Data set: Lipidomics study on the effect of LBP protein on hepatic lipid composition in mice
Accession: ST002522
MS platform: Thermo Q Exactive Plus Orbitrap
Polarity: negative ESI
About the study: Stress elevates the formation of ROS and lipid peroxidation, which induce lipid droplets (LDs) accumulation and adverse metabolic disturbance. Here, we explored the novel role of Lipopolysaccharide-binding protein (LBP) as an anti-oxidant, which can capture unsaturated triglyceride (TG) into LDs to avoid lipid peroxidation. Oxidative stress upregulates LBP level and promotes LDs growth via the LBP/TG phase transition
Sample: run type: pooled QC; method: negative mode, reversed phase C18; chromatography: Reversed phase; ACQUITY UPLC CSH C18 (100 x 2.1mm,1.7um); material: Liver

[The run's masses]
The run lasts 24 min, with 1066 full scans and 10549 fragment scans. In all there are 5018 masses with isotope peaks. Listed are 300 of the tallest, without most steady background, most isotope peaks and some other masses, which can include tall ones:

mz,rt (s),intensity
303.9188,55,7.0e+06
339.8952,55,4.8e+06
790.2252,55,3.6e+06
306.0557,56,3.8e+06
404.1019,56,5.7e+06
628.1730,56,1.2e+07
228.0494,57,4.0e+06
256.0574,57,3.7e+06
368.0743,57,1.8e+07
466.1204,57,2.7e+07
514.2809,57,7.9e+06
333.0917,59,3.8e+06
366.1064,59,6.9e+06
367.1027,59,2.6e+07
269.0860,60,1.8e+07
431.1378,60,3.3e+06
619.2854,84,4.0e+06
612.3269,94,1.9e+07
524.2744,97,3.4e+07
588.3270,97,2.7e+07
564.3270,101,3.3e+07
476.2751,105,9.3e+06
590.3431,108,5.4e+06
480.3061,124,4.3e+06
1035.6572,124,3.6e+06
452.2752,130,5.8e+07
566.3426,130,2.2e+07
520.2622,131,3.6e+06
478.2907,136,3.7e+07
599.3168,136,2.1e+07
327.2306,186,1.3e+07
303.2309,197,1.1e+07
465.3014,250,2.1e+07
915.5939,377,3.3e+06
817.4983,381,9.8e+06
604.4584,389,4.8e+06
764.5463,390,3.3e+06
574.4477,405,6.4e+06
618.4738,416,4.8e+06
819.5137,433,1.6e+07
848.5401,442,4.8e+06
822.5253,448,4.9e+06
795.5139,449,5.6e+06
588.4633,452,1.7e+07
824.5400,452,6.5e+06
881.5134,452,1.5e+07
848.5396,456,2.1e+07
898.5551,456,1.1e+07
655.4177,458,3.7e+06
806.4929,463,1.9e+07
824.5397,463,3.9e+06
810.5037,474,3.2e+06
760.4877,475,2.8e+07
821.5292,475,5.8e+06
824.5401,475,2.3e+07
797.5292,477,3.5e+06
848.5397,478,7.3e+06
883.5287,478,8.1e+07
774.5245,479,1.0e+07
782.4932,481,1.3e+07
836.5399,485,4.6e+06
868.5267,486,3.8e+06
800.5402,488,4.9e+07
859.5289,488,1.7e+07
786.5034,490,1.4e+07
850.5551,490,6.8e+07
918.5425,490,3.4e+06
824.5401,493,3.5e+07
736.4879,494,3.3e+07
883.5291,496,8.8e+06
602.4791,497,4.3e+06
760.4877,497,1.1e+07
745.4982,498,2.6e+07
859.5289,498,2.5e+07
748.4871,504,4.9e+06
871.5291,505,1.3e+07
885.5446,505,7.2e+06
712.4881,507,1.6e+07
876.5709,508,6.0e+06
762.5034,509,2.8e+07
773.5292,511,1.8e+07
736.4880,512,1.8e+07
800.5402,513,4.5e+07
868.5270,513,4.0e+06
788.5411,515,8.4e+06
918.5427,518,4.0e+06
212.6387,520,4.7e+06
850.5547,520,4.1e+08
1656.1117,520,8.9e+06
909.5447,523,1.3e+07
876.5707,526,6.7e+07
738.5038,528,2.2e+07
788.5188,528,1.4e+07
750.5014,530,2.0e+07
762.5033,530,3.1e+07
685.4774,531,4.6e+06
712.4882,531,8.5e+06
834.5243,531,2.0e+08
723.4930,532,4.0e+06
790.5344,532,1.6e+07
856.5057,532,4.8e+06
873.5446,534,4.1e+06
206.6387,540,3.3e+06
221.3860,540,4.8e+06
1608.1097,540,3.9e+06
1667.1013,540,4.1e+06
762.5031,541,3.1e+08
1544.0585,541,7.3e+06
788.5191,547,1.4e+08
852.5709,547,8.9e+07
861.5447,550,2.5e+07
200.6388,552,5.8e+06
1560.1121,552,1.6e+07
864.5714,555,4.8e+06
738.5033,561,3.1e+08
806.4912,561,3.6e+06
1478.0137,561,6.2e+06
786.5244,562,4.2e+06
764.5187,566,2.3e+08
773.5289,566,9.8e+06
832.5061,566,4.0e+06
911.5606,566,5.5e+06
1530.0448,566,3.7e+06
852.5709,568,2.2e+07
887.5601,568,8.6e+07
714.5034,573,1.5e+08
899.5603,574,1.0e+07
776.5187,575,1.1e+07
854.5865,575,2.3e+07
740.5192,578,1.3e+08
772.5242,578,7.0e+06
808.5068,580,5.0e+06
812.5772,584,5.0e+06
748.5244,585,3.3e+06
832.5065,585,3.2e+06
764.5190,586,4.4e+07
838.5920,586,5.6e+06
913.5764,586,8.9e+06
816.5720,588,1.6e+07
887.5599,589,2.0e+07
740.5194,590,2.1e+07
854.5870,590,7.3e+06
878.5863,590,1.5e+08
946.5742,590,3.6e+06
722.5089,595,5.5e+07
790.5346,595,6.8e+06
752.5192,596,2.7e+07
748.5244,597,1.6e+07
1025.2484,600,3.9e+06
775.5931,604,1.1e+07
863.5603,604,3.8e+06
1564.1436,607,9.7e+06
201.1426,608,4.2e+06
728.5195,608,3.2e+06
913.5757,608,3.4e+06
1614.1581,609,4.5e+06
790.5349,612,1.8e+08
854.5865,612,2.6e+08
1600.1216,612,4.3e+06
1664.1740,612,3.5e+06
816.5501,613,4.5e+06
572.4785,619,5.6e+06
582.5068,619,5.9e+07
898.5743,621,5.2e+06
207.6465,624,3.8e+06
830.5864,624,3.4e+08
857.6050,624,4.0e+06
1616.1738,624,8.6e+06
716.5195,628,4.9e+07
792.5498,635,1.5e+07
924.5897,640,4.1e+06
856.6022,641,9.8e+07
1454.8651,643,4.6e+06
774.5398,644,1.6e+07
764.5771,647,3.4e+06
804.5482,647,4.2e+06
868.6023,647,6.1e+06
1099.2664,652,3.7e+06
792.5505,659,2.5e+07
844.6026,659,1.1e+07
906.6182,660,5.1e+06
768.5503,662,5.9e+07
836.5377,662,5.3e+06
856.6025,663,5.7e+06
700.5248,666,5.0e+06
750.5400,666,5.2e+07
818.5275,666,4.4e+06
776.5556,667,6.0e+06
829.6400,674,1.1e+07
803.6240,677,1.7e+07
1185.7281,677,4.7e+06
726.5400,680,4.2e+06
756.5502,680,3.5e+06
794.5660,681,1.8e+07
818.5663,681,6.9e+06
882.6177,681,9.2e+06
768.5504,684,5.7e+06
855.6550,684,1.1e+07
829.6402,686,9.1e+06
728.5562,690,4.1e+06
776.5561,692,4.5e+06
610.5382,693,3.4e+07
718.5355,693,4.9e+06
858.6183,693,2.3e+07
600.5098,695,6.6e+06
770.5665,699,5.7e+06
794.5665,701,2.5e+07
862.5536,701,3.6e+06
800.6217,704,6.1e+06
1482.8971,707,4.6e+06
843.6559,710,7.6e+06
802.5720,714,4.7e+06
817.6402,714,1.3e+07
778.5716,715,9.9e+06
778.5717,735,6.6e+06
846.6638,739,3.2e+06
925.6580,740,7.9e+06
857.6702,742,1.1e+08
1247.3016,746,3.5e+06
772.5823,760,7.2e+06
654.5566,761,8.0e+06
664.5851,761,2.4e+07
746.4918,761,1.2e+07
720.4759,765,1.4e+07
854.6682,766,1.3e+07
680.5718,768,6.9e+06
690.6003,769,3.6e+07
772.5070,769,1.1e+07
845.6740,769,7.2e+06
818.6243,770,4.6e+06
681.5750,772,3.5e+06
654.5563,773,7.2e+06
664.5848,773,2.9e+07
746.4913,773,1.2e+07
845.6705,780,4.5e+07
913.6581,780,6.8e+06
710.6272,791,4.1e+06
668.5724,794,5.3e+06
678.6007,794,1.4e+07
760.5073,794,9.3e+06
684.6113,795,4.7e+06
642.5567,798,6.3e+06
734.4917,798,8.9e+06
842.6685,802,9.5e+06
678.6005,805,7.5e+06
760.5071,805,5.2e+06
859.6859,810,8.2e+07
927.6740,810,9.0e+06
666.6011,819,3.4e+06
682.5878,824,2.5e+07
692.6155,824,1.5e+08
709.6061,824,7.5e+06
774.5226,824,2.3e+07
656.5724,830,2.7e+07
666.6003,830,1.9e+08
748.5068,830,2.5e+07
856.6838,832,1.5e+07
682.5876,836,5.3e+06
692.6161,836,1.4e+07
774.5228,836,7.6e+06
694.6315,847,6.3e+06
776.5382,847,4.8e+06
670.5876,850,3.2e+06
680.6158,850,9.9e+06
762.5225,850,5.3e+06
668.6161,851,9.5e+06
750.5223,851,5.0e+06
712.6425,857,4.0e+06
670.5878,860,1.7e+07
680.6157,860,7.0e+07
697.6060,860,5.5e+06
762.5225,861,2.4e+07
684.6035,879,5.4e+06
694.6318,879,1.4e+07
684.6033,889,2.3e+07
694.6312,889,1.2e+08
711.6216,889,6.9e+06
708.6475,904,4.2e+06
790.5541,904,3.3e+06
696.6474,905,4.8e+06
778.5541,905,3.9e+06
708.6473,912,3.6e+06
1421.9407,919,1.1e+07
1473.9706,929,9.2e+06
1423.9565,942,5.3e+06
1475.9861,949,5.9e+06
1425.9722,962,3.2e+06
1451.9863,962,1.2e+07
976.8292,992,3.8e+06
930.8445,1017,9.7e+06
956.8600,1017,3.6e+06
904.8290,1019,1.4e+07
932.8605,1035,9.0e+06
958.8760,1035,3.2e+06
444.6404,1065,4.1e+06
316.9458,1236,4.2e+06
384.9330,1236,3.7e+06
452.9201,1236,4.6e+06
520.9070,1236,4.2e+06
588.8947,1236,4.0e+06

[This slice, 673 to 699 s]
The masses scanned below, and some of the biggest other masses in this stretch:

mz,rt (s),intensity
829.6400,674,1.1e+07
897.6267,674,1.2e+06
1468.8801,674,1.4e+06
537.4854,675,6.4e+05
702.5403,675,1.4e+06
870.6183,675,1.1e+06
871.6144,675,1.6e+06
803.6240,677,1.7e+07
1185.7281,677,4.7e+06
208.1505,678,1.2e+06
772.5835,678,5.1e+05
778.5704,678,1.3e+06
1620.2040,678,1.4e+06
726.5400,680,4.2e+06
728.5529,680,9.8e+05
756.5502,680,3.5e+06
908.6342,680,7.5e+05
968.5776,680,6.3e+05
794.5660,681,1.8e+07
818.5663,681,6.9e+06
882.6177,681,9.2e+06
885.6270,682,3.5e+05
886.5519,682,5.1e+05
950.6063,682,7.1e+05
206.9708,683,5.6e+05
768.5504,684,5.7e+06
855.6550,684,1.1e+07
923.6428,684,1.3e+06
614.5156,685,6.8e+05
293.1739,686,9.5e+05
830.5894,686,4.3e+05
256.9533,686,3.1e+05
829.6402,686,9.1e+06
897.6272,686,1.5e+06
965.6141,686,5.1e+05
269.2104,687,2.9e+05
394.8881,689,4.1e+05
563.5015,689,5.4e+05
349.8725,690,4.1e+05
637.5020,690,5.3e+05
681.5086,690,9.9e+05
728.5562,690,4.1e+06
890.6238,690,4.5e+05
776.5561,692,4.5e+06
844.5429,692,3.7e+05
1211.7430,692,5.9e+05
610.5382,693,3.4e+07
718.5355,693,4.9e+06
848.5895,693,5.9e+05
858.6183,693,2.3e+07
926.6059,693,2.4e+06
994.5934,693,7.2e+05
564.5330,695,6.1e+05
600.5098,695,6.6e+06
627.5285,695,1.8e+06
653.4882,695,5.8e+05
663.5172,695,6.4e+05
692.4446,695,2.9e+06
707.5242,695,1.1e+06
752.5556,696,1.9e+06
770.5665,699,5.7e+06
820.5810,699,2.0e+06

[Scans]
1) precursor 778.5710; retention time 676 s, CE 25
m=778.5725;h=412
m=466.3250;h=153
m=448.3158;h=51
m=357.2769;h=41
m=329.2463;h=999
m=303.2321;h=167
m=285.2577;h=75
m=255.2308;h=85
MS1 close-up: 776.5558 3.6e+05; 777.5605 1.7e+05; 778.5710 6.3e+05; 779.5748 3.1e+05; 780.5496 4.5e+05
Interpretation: C45H81NO7P-; most likely C45H82NO7P as [M-H]-. No structure assigned. Class: Glycerophospholipids.
Peaks:
  778.5725: C45H81NO7P- precursor
  448.3158: C23H47NO5P-
  357.2769: C24H37O2-
  329.2463: C22H33O2-
  255.2308: C16H31O2-

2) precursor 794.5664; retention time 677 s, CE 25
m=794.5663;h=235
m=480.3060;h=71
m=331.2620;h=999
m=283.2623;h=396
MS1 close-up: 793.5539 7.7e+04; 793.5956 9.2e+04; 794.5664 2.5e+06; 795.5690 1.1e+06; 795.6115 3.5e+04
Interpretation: [M-H]- of PE 18:0_22:4, C45H82NO8P (rule-based lipid annotation).
Peaks:
  794.5663: C45H81NO8P- precursor
  480.3060: C23H47NO7P-
  331.2620: C22H35O2-
  283.2623: C18H35O2-

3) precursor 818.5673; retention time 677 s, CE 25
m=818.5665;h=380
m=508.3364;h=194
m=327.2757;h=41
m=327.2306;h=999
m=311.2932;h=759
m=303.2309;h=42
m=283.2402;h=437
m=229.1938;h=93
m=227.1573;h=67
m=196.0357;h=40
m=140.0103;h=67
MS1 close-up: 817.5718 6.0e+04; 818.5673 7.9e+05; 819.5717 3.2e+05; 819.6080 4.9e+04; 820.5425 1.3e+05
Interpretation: Lipid: PE 20:0_22:6 (C47H82NO8P, [M-H]-).
Peaks:
  818.5665: C47H81NO8P- precursor
  508.3364: C25H51NO7P-
  327.2306: C22H31O2-
  311.2932: C20H39O2-
  303.2309: C20H31O2-
  283.2402: C21H31-
  229.1938: C17H25-
  196.0357: C5H11NO5P-
  140.0103: C2H7NO4P-

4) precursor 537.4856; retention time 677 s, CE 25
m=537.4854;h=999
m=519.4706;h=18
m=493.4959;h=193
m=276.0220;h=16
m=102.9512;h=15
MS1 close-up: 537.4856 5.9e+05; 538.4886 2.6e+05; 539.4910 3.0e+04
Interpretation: C34H65O4-; most likely C34H66O4 as [M-H]-. No structure assigned. Class: Fatty Acyls.
Ranked candidates for C34H66O4 [M-H]-:
  2,5-di(tetradecyl)hexanedioic acid, CCCCCCCCCCCCCCC(CCC(CCCCCCCCCCCCCC)C(=O)O)C(=O)O 11%
  2-hexadecyl-3-tetradecylbutanedioic acid, CCCCCCCCCCCCCCCCC(C(=O)O)C(CCCCCCCCCCCCCC)C(=O)O 8%
  2,2-bis(13-methyltetradecyl)butanedioic acid, CC(C)CCCCCCCCCCCCC(CCCCCCCCCCCCC(C)C)(CC(=O)O)C(=O)O 7%
  2-decyl-3-icosylbutanedioic acid, CCCCCCCCCCCCCCCCCCCCC(C(=O)O)C(CCCCCCCCCC)C(=O)O 6%
  none of these 68%
Peaks:
  537.4854: C34H65O4- precursor
  493.4959: C33H65O2- (loss of CO2)

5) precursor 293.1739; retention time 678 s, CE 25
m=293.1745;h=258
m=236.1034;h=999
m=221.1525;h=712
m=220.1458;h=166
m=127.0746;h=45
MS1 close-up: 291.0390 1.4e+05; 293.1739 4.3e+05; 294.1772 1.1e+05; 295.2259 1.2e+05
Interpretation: C17H25O4-; most likely C17H26O4 as [M-H]-. No structure assigned.
Ranked candidates for C17H26O4 [M-H]-:
  CC(C)(C)C1=CC(O)(CCC(=O)O)C=C(C(C)(C)C)C1=O 37%
  CCOC(=O)C1=CC(O)(C(C)(C)C)C(=O)C(C(C)(C)C)=C1 4%
  (3,5-ditert-butyl-4-hydroxyphenyl) 3-hydroxypropanoate, CC(C)(C)c1cc(OC(=O)CCO)cc(C(C)(C)C)c1O 4%
  none of these 55%
Peaks:
  293.1745: C17H25O4- precursor
  236.1034: C13H16O4-•
  221.1525: C14H21O2- (loss of C3H4O2)
  220.1458: C14H20O2-•
  127.0746: C7H11O2-

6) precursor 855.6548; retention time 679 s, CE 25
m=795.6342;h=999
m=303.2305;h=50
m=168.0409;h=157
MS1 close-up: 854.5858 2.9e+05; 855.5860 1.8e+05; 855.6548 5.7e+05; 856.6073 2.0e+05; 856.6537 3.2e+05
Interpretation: [M+HCOO]- of SM 42:3;O2, C47H91N2O6P (rule-based lipid annotation).
Peaks:
  795.6342: C46H88N2O6P- (loss of C2H4O2)
  303.2305: C20H31O2-
  168.0409: C4H11NO4P-

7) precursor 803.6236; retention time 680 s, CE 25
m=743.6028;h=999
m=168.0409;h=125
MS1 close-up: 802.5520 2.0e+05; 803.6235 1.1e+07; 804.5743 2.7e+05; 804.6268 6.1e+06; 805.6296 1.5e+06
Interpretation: Lipid SM 38:1;O2 (C43H87N2O6P, [M+HCOO]-); chains and positions are not fixed.
Peaks:
  743.6028: C42H84N2O6P- (loss of C2H4O2)
  168.0409: C4H11NO4P-

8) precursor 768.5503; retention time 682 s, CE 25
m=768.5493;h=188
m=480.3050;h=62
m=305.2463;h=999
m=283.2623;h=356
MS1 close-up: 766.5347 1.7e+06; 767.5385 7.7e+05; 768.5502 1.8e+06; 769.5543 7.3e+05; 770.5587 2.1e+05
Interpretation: [M-H]- of PE 18:0_20:3, C43H80NO8P (rule-based lipid annotation). Double-bond positions are not determined.
Peaks:
  768.5493: C43H79NO8P- precursor
  480.3050: C23H47NO7P-
  305.2463: C20H33O2-
  283.2623: C18H35O2-

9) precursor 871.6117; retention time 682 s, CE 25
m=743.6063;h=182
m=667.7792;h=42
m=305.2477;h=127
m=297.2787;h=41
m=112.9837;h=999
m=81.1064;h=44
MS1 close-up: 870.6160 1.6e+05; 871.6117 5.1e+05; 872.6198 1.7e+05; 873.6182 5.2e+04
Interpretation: Appears at about the same time as scan 7, and the two masses fit one molecule, C43H87N2O6P, as [M+HCOO]- there and [M+HCOO+HCOONa]- here. The ion is then C45H89N2NaO10P-.

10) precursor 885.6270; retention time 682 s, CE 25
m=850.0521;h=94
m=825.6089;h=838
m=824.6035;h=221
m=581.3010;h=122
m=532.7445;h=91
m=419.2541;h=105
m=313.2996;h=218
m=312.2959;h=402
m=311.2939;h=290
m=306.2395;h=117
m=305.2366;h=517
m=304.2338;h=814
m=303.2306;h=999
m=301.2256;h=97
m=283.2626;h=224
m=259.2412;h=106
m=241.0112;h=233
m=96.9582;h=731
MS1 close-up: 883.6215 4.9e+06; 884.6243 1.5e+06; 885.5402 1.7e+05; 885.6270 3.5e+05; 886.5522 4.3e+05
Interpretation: Tentative composition C46H91N2NaO10P-. This ion alone may not settle the call.
Peaks:
  825.6089: C46H86N2O8P-
  311.2939: C20H39O2-
  303.2306: C20H31O2-
  283.2626: C18H35O2-
  259.2412: C19H31-

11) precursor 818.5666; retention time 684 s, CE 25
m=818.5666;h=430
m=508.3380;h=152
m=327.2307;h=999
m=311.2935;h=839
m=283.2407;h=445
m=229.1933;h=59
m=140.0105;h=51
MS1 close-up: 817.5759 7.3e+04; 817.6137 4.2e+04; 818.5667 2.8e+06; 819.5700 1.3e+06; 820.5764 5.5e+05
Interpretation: phosphatidylethanolamine; PE 20:0_22:6; C47H82NO8P; [M-H]-.
Peaks:
  818.5666: C47H81NO8P- precursor
  327.2307: C22H31O2-
  311.2935: C20H39O2-
  283.2407: C21H31-
  140.0105: C2H7NO4P-

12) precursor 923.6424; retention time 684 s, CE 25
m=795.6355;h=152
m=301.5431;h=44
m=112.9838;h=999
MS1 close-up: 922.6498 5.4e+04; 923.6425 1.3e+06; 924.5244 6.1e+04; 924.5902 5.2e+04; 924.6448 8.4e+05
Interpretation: Comes out with scan 6, and the two masses fit one molecule, C47H91N2O6P, as [M+HCOO]- there and [M+HCOO+HCOONa]- here. That would make the ion C49H93N2NaO10P-.
Peaks:
  112.9838: C2H2NaO4-

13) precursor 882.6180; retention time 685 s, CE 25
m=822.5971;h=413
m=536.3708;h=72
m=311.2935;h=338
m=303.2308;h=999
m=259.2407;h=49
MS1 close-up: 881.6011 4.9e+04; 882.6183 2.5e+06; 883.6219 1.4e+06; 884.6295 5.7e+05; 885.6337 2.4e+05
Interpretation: [M+HCOO]- of PC 20:0_20:4, C48H88NO8P (rule-based lipid annotation). Double-bond positions are not determined.
Peaks:
  822.5971: C47H85NO8P- (loss of C2H4O2)
  311.2935: C20H39O2-
  303.2308: C20H31O2-
  259.2407: C19H31-

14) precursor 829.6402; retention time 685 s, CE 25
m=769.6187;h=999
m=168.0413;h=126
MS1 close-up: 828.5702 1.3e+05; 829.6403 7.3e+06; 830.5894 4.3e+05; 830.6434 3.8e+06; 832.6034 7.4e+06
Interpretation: Lipid SM 40:2;O2 (C45H89N2O6P, [M+HCOO]-); chains and positions are not fixed.
Peaks:
  769.6187: C44H86N2O6P- (loss of C2H4O2)
  168.0413: C4H11NO4P-

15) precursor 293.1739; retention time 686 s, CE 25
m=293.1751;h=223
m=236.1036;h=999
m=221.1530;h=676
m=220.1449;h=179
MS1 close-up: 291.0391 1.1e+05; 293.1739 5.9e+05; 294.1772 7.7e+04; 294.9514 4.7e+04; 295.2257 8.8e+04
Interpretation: The ion is C17H25O4-.
Peaks:
  293.1751: C17H25O4- precursor
  236.1036: C13H16O4-•
  221.1530: C14H21O2- (loss of C3H4O2)
  220.1449: C14H20O2-•

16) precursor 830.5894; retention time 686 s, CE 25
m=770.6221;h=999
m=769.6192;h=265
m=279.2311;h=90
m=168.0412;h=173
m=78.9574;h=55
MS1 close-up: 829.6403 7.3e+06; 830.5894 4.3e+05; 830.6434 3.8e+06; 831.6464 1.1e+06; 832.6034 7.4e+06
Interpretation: Tentative composition C45H85NO10P-. This scan alone may not settle the call. The spectrum may be mixed.

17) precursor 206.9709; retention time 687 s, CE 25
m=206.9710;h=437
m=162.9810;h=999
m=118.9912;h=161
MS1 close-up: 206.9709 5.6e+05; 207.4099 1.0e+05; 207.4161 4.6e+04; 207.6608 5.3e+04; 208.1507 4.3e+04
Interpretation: Likely inorganic or metal-containing ion. This scan alone may not settle the call.

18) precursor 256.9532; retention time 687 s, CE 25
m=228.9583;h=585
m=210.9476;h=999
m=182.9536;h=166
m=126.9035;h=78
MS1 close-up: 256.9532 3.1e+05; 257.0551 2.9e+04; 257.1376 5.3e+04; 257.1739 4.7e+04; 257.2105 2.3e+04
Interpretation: Likely inorganic or metal-containing ion.

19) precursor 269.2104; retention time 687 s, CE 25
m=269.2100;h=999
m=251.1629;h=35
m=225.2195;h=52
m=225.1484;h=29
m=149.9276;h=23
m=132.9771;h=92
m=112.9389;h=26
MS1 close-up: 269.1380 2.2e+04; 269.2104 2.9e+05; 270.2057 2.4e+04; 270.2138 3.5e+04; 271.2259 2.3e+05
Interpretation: Tentative composition C16H29O3-. This scan alone may not settle the call.

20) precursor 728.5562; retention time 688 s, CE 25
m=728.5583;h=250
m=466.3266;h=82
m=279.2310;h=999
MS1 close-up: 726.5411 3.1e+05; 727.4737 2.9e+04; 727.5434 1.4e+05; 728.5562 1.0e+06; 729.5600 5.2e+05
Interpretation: Tentatively the lipid PE O-36:2 (C41H80NO7P, [M-H]-).
Peaks:
  728.5583: C41H79NO7P- precursor
  466.3266: C23H49NO6P-
  279.2310: C18H31O2-

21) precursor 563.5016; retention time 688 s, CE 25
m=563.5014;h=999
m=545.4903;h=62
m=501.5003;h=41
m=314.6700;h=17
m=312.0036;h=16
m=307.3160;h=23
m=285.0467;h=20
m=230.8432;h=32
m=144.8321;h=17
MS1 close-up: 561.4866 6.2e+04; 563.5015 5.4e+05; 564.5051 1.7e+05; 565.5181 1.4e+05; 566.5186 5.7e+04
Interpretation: The ion is C36H67O4-.

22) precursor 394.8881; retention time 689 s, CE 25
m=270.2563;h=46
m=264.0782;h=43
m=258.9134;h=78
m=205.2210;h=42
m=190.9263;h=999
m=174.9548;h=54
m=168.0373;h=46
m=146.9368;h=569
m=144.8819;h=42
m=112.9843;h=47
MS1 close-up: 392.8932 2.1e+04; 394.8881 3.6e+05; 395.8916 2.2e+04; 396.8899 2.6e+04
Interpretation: Likely inorganic or metal-containing ion.

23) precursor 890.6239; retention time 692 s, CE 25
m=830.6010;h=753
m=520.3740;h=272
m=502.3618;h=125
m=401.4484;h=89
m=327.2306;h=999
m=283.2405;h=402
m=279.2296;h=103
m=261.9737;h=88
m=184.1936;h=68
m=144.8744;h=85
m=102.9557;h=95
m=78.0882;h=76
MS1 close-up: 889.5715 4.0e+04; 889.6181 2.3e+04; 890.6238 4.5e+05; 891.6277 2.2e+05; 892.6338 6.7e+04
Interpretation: Tentatively the lipid PC O-42:7 (C50H88NO7P, [M+HCOO]-).
Peaks:
  830.6010: C49H85NO7P- (loss of C2H4O2)
  520.3740: C27H55NO6P-
  502.3618: C27H53NO5P-
  327.2306: C22H31O2-
  283.2405: C21H31-
  261.9737: C7H5NO8P-

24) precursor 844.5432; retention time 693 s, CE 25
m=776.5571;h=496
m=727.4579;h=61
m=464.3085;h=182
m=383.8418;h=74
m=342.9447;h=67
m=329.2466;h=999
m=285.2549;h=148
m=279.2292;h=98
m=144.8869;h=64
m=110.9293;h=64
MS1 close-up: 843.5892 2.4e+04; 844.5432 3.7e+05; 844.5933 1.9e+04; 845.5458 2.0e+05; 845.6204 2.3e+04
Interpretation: Tentatively the lipid PE O-42:9 (C47H78NO7P, [M+HCOO]-).
Peaks:
  329.2466: C22H33O2-

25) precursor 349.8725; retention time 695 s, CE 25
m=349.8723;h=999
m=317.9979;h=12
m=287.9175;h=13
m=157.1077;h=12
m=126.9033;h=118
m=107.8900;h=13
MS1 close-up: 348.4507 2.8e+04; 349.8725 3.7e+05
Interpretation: Likely inorganic or metal-containing ion.

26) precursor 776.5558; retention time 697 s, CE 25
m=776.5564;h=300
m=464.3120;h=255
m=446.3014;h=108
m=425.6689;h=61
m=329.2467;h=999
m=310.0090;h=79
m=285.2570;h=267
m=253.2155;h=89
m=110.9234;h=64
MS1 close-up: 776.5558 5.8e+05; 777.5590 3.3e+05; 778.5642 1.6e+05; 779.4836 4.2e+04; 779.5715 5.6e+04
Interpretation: C45H79NO7P-; most likely C45H80NO7P as [M-H]-. No structure assigned. Class: Glycerophospholipids.
Peaks:
  776.5564: C45H79NO7P- precursor
  464.3120: C23H47NO6P-
  446.3014: C23H45NO5P-
  329.2467: C22H33O2-
  285.2570: C21H33-
  253.2155: C16H29O2-

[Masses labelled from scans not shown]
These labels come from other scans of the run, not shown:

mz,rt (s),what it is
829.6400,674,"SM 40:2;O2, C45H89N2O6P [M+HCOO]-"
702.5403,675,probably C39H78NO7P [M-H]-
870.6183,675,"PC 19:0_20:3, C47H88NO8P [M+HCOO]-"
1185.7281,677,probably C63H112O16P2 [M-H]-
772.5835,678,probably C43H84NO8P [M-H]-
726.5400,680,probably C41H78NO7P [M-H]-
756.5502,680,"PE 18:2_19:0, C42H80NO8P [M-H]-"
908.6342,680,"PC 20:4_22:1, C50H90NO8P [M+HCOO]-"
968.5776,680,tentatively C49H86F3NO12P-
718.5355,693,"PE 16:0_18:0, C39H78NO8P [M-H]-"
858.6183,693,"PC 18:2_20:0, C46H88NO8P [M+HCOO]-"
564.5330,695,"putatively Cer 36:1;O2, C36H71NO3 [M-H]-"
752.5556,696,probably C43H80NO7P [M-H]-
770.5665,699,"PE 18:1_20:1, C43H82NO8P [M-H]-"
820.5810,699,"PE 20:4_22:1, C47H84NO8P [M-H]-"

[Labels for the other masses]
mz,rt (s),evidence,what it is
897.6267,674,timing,probably [M+HCOO+HCOONa]- of the molecule that gives 829.6400 (SM 40:2;O2)
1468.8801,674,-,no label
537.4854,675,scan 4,probably C34H66O4 [M-H]-
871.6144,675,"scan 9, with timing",probably [M+HCOO+HCOONa]- of the molecule that gives 803.6240 (SM 38:1;O2)
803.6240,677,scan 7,"SM 38:1;O2, C43H87N2O6P [M+HCOO]-"
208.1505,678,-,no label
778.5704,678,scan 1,probably C45H82NO7P [M-H]-
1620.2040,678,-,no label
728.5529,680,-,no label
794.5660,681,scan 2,"PE 18:0_22:4, C45H82NO8P [M-H]-"
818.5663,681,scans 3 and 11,"PE 20:0_22:6, C47H82NO8P [M-H]-"
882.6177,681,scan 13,"PC 20:0_20:4, C48H88NO8P [M+HCOO]-"
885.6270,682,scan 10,tentatively C46H91N2NaO10P-
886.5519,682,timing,probably [M-H+HCOONa]- of the molecule that gives 818.5663 (PE 20:0_22:6)
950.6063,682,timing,probably [M+HCOO+HCOONa]- of the molecule that gives 882.6177 (PC 20:0_20:4)
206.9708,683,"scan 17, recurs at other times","probably an inorganic or metal-containing ion (perhaps background, or a peak's tail)"
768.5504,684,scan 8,"PE 18:0_20:3, C43H80NO8P [M-H]-"
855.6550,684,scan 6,"SM 42:3;O2, C47H91N2O6P [M+HCOO]-"
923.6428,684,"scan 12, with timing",probably [M+HCOO+HCOONa]- of the molecule that gives 855.6550 (SM 42:3;O2)
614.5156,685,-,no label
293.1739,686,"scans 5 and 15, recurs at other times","probably C17H26O4 [M-H]- (perhaps background, or a peak's tail)"
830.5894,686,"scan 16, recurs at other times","tentatively C45H85NO10P- (the spectrum may be mixed) (perhaps background, or a peak's tail)"
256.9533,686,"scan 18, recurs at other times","probably an inorganic or metal-containing ion (perhaps background, or a peak's tail)"
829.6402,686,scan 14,"SM 40:2;O2, C45H89N2O6P [M+HCOO]-"
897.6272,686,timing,probably [M+HCOO+HCOONa]- of the molecule that gives 829.6402 (SM 40:2;O2)
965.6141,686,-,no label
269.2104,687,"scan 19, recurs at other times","tentatively C16H29O3- (perhaps background, or a peak's tail)"
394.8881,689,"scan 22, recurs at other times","probably an inorganic or metal-containing ion (perhaps background, or a peak's tail)"
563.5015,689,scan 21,probably C36H67O4-
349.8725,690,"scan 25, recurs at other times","probably an inorganic or metal-containing ion (perhaps background, or a peak's tail)"
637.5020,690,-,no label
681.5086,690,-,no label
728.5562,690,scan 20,"tentatively PE O-36:2, C41H80NO7P [M-H]-"
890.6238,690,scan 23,"tentatively PC O-42:7, C50H88NO7P [M+HCOO]-"
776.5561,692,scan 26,probably C45H80NO7P [M-H]-
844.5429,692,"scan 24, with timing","tentatively PE O-42:9, C47H78NO7P [M+HCOO]-, though it may just be [M-H+HCOONa]- of the molecule that gives 776.5561 (C45H80NO7P)"
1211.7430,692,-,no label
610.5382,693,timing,probably [M+HCOO]- of the molecule that gives 564.5330 (putatively Cer 36:1;O2)
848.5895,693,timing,probably [M+Cl]- of the molecule that gives 858.6183 (PC 18:2_20:0)
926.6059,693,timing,probably [M+HCOO+HCOONa]- of the molecule that gives 858.6183 (PC 18:2_20:0)
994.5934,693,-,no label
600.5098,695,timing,probably [M+Cl]- of the molecule that gives 564.5330 (putatively Cer 36:1;O2)
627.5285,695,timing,probably [M+NO3]- of the molecule that gives 564.5330 (putatively Cer 36:1;O2)
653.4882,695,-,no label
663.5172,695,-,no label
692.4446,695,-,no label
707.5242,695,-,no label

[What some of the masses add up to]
- At 674 s, 2 masses probably come from one molecule, SM 40:2;O2 (C45H89N2O6P): 829.6400 [M+HCOO]- and 897.6267 [M+HCOO+HCOONa]-.
- At 677 s, 2 masses probably come from one molecule, SM 38:1;O2 (C43H87N2O6P): 803.6240 [M+HCOO]- and 871.6144 [M+HCOO+HCOONa]-.
- At 681 s, 2 masses probably come from one molecule, PC 20:0_20:4 (C48H88NO8P): 882.6177 [M+HCOO]- and 950.6063 [M+HCOO+HCOONa]-.
- At 681 s, 2 masses probably come from one molecule, PE 20:0_22:6 (C47H82NO8P): 818.5663 [M-H]- and 886.5519 [M-H+HCOONa]-.
- At 684 s, 2 masses probably come from one molecule, SM 42:3;O2 (C47H91N2O6P): 855.6550 [M+HCOO]- and 923.6428 [M+HCOO+HCOONa]-.
- At 686 s, 2 masses probably come from one molecule, SM 40:2;O2 (C45H89N2O6P): 829.6402 [M+HCOO]- and 897.6272 [M+HCOO+HCOONa]-.
- At 693 s, 3 masses probably come from one molecule, PC 18:2_20:0 (C46H88NO8P): 858.6183 [M+HCOO]-, 848.5895 [M+Cl]- and 926.6059 [M+HCOO+HCOONa]-.
- At 695 s, 4 masses probably come from one molecule, putatively Cer 36:1;O2 (C36H71NO3): 564.5330 [M-H]-, 610.5382 [M+HCOO]-, 600.5098 [M+Cl]- and 627.5285 [M+NO3]-.